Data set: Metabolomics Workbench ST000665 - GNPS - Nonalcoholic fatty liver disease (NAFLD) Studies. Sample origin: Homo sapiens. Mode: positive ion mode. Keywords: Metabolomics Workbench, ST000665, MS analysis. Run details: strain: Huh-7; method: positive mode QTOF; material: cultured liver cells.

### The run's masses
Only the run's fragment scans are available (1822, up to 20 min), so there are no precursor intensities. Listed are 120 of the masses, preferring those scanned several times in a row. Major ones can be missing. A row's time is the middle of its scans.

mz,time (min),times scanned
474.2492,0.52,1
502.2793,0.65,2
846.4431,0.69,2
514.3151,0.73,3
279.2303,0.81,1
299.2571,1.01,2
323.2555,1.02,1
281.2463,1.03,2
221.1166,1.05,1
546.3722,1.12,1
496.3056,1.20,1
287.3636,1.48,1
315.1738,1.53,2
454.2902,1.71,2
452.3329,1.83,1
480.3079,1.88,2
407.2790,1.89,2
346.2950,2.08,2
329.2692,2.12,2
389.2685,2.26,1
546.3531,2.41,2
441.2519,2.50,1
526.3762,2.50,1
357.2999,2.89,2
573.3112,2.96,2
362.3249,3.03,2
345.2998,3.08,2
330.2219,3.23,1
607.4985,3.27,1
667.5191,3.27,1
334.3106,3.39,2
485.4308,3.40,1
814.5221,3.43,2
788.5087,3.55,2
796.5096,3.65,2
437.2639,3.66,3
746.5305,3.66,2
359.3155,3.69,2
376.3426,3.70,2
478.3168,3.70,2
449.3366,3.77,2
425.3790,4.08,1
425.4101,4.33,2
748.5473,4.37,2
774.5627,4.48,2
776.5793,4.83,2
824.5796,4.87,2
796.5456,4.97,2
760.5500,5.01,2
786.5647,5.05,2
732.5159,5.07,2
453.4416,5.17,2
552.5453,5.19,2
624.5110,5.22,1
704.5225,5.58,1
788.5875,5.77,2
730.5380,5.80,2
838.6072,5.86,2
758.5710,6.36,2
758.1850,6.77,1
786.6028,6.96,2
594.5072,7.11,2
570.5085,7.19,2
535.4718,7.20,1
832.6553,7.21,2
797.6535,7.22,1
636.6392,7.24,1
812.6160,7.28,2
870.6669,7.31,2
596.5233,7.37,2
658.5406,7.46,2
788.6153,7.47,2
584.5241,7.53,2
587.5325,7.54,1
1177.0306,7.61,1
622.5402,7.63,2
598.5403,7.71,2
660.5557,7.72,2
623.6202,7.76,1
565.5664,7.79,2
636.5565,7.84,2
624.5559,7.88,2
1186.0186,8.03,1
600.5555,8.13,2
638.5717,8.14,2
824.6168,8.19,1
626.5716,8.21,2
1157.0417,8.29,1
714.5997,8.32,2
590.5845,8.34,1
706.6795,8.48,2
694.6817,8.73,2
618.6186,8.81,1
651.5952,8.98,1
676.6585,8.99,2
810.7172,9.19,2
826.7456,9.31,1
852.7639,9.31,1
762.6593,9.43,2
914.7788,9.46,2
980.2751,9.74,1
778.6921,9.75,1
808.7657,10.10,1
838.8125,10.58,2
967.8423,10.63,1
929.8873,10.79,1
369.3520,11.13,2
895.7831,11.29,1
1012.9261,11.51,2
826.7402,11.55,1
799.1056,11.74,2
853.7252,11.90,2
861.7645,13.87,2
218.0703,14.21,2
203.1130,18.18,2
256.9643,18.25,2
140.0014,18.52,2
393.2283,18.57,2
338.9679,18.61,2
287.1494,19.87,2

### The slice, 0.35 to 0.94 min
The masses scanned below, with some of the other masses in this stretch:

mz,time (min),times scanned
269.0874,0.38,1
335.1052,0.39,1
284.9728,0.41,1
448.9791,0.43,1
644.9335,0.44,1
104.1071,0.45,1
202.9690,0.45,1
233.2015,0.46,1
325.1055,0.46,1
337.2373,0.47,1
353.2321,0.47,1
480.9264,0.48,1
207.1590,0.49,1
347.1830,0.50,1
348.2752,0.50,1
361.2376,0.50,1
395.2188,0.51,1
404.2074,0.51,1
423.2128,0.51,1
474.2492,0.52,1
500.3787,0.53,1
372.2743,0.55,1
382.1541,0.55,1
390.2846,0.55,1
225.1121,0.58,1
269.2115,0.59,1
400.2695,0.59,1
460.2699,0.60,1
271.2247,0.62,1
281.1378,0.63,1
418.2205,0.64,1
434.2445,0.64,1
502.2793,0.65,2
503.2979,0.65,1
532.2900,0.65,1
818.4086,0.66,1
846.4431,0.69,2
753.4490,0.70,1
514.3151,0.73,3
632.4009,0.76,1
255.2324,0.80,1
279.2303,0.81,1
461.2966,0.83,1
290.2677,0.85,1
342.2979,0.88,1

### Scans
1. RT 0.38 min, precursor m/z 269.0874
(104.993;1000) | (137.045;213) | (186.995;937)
[M+H]+ of C10H12N4O5: Inosine, O=c1nc[nH]c2c1ncn2C1OC(CO)C(O)C1O. Estimated probability 0.91.
Peaks: 137.045 C5H5N4O+ (piece *n1cnc2c(=O)nc[nH]c21)
Structure candidates for C10H12N4O5 [M+H]+, most likely first: Inosine, O=c1nc[nH]c2c1ncn2C1OC(CO)C(O)C1O, p=0.91; not listed, p=0.09

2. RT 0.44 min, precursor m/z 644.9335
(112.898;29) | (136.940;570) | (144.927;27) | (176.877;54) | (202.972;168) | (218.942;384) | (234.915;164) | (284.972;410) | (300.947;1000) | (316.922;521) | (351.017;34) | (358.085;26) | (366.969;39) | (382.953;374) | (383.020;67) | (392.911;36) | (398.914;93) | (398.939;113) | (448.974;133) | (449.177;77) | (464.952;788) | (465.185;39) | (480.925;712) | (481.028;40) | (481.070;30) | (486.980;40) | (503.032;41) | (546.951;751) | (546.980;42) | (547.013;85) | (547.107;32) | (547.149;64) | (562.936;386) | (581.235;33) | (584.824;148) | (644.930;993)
Reads as inorganic or metal-containing ion. Estimated probability 0.80.

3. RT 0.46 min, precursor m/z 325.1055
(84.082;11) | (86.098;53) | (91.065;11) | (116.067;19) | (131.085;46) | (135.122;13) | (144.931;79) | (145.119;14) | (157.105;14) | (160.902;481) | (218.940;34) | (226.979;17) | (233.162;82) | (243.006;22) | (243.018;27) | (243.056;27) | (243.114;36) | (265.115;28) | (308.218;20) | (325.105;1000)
Low-mass fragments fit 131.085 C10H11+, 86.098 C5H12N+. Formula: undetermined. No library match.

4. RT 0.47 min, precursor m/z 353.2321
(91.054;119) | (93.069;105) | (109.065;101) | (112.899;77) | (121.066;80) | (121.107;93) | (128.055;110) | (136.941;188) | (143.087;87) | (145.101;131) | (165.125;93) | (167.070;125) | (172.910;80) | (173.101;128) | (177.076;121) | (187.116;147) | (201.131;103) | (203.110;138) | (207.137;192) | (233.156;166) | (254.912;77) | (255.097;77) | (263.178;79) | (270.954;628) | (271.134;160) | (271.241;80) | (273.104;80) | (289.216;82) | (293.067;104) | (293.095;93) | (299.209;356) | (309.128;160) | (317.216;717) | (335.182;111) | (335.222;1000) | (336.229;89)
Losses from the precursor: H2O to 335.222. Low-mass fragments fit 145.101 C11H13+, 91.054 C7H7+. Formula: undetermined. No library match.

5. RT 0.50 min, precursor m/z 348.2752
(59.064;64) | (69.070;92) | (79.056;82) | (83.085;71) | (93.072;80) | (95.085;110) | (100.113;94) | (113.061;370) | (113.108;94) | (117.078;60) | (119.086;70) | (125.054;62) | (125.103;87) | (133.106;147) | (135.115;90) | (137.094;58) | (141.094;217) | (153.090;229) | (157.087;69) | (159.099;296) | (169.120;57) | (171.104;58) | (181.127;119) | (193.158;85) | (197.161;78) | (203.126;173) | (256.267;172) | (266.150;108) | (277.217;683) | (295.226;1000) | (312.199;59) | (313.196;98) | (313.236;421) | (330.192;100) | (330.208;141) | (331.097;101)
Best ion formula, uncertain: C18H38NO5+. Estimated probability 0.57.
Peaks: 69.070 C5H9+; 83.085 C6H11+; 95.085 C7H11+; 100.113 C6H14N+; 113.061 C6H9O2+; 119.086 C9H11+; 153.090 C9H13O2+; 157.087 C8H13O3+; 277.217 C18H29O2+; 295.226 C18H31O3+ loss of 2 H2O + NH3

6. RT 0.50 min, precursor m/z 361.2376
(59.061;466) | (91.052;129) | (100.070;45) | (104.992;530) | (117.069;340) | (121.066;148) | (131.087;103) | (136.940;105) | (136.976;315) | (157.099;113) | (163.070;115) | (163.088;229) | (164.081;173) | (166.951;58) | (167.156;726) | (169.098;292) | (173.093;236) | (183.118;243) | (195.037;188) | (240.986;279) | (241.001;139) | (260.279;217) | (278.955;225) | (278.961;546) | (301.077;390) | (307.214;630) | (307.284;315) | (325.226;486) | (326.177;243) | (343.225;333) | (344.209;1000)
Low-mass fragments fit 131.087 C10H11+, 121.066 C8H9O+, 59.061 C2H7N2+. Formula: undetermined. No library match.

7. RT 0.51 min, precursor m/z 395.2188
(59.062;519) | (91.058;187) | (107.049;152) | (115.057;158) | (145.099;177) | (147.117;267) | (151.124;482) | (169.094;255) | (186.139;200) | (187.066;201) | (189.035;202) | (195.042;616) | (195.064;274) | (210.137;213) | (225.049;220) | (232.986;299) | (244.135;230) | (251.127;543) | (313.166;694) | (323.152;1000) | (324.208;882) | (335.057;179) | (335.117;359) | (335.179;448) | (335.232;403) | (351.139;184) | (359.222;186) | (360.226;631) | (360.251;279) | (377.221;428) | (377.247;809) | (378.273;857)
Low-mass fragments fit 151.124 C9H15N2+, 147.117 C11H15+. Formula: undetermined. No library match.

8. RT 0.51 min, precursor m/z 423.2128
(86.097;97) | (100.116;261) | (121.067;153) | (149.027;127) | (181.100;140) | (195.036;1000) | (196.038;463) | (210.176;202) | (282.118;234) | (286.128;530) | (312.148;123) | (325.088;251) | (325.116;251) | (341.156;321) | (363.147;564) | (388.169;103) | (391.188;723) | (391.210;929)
Losses from the precursor: CH4O to 391.188. Low-mass fragments fit 86.097 C5H12N+. Formula: undetermined. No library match.

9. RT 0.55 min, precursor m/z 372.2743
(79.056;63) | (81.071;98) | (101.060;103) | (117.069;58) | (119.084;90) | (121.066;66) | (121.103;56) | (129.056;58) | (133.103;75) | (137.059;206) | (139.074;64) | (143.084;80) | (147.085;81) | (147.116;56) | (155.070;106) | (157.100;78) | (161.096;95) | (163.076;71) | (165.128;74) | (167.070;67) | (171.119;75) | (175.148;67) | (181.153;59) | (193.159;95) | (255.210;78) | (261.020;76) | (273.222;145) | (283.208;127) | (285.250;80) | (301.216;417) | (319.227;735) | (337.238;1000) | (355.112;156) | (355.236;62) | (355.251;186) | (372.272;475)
Ion formula C20H38NO5+; adduct and structure open. Estimated probability 0.99.
Peaks: 81.071 C6H9+; 101.060 C5H9O2+; 121.066 C8H9O+; 129.056 C6H9O3+; 147.116 C11H15+; 155.070 C8H11O3+; 161.096 C11H13O+; 163.076 C10H11O2+; 165.128 C11H17O+; 167.070 C9H11O3+; 175.148 C13H19+; 193.159 C13H21O+; 255.210 C19H27+; 273.222 C19H29O+; 283.208 C20H27O+; 301.216 C20H29O2+; 319.227 C20H31O3+ loss of 2 H2O + NH3; 337.238 C20H33O4+ loss of H2O + NH3; 355.251 C20H35O5+ loss of NH3; 372.272 C20H38NO5+ precursor

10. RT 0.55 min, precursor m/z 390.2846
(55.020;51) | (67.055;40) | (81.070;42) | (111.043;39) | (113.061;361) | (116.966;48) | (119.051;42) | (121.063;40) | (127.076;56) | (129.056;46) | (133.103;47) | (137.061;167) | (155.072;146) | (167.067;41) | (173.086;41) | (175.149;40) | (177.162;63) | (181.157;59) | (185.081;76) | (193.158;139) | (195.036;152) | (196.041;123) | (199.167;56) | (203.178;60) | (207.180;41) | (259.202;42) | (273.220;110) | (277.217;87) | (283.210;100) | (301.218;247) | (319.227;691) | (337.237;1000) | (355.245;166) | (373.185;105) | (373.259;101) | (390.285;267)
Best ion formula, uncertain: C20H40NO6+. Estimated probability 0.57.
Peaks: 81.070 C6H9+; 113.061 C6H9O2+; 127.076 C7H11O2+; 129.056 C6H9O3+; 155.072 C8H11O3+; 175.149 C13H19+; 185.081 C9H13O4+; 193.158 C13H21O+; 273.220 C19H29O+; 277.217 C18H29O2+; 301.218 C20H29O2+; 319.227 C20H31O3+; 337.237 C20H33O4+ loss of 2 H2O + NH3; 373.259 C20H37O6+ loss of NH3; 390.285 C20H40NO6+ precursor

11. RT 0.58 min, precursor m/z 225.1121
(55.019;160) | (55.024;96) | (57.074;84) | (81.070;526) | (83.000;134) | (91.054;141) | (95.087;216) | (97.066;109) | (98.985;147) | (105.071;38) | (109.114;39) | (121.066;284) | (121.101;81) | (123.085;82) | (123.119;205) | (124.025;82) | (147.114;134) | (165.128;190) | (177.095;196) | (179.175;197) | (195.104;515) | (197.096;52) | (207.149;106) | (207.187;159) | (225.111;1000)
Ion formula C12H17O4+; adduct and structure open.

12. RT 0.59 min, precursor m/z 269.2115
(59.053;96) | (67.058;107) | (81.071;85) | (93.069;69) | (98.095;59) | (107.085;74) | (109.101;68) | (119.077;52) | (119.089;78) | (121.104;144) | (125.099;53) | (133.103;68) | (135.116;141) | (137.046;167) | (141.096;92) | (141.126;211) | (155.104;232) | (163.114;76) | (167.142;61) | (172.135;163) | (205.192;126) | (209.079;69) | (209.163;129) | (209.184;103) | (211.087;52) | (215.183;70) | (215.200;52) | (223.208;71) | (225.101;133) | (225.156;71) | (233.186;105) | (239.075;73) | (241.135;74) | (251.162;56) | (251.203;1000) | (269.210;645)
Ion formula C16H29O3+; adduct and structure open.

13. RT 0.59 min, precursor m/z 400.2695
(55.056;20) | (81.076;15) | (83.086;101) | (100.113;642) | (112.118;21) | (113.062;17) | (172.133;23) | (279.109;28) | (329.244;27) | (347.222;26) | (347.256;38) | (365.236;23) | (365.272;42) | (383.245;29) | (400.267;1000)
Tentative formulas, best first: C21H38NO6+ 0.79. Assuming C21H38NO6+: fragments: 383.245 C21H35O6+, 347.222 C21H31O4+, 83.086 C6H11+. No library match.

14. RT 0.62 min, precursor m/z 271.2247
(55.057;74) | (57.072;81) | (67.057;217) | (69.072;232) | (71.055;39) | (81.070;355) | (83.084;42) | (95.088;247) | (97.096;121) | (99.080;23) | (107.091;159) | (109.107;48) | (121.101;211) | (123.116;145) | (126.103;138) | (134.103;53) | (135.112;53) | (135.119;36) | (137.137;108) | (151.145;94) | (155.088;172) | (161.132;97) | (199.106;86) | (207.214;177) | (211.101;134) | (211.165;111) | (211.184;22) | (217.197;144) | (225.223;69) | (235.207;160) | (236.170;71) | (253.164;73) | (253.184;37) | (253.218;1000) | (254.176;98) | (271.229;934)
Low-mass fragments fit 81.070 C6H9+. Formula: undetermined. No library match.

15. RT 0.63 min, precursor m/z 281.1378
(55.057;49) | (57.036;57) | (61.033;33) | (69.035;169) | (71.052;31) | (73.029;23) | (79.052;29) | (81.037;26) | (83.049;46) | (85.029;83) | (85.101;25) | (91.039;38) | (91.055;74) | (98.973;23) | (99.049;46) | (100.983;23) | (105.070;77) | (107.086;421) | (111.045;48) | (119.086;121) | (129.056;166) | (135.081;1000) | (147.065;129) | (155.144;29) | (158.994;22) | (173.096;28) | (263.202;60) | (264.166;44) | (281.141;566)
Ion formula C15H21O5+; adduct and structure open. Estimated probability 1.00.
Peaks: 83.049 C5H7O+; 85.029 C4H5O2+; 91.055 C7H7+; 105.070 C8H9+; 107.086 C8H11+; 111.045 C6H7O2+; 119.086 C9H11+; 135.081 C9H11O+; 147.065 C6H11O4+; 281.141 C15H21O5+ precursor
Structure candidates for C15H22O6 [M+H-H2O]+, most likely first: Cc1ccc(C2OC(CO)C(O)C(C(O)CO)O2)cc1C, p=0.27; Cc1ccc(C2OCC(O)C(C(O)C(O)CO)O2)cc1C, p=0.09; Cc1ccc(C2OCC(O)C(C(O)C(O)CO)O2)c(C)c1, p=0.07; not listed, p=0.57

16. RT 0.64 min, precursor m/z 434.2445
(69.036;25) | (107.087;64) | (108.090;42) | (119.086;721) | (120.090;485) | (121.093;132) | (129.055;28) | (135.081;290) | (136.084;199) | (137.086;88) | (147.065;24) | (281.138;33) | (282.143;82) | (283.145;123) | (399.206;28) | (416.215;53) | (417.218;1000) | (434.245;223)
Losses from the precursor: NH3 to 417.218. Low-mass fragments fit 135.081 C9H11O+, 119.086 C9H11+, 107.087 C8H11+. Tentative formulas, best first: C19H37N3O6P+ 0.11. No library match.

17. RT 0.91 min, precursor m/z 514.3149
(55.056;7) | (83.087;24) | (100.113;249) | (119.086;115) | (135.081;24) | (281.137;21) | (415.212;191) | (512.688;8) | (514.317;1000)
Low-mass fragments fit 119.086 C9H11+, 100.113 C6H14N+, 83.087 C6H11+. Tentative formulas, best first: C23H49NO9P+ 0.34; C30H44NO6+ 0.21. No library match.

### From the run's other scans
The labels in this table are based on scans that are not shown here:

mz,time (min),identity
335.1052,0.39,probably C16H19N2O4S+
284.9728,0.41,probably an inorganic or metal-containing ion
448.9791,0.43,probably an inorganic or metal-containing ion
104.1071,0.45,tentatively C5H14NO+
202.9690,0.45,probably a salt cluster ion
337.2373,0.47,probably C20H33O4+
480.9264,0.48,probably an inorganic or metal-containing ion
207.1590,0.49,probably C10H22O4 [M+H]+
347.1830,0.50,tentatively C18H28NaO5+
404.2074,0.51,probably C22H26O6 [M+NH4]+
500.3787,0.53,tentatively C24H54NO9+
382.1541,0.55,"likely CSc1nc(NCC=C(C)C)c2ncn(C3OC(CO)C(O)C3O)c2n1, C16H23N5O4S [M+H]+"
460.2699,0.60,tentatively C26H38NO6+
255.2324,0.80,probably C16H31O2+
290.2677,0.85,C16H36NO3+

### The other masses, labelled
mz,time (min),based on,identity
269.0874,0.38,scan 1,"Inosine, C10H12N4O5 [M+H]+"
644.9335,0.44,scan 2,probably an inorganic or metal-containing ion
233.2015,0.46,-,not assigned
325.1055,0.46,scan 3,not assigned
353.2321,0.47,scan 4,not assigned
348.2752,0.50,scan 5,tentatively C18H38NO5+
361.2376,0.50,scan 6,not assigned
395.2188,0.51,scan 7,not assigned
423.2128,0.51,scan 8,not assigned
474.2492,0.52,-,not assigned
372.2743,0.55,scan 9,C20H38NO5+
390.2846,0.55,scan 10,tentatively C20H40NO6+
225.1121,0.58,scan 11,probably C12H17O4+
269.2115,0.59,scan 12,probably C16H29O3+
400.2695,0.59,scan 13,not assigned
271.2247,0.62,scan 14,not assigned
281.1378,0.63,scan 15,C15H21O5+
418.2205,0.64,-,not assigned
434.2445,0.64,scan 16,not assigned
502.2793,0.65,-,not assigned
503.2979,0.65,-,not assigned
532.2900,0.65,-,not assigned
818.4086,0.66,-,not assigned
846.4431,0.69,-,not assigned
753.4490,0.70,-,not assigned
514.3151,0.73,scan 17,not assigned
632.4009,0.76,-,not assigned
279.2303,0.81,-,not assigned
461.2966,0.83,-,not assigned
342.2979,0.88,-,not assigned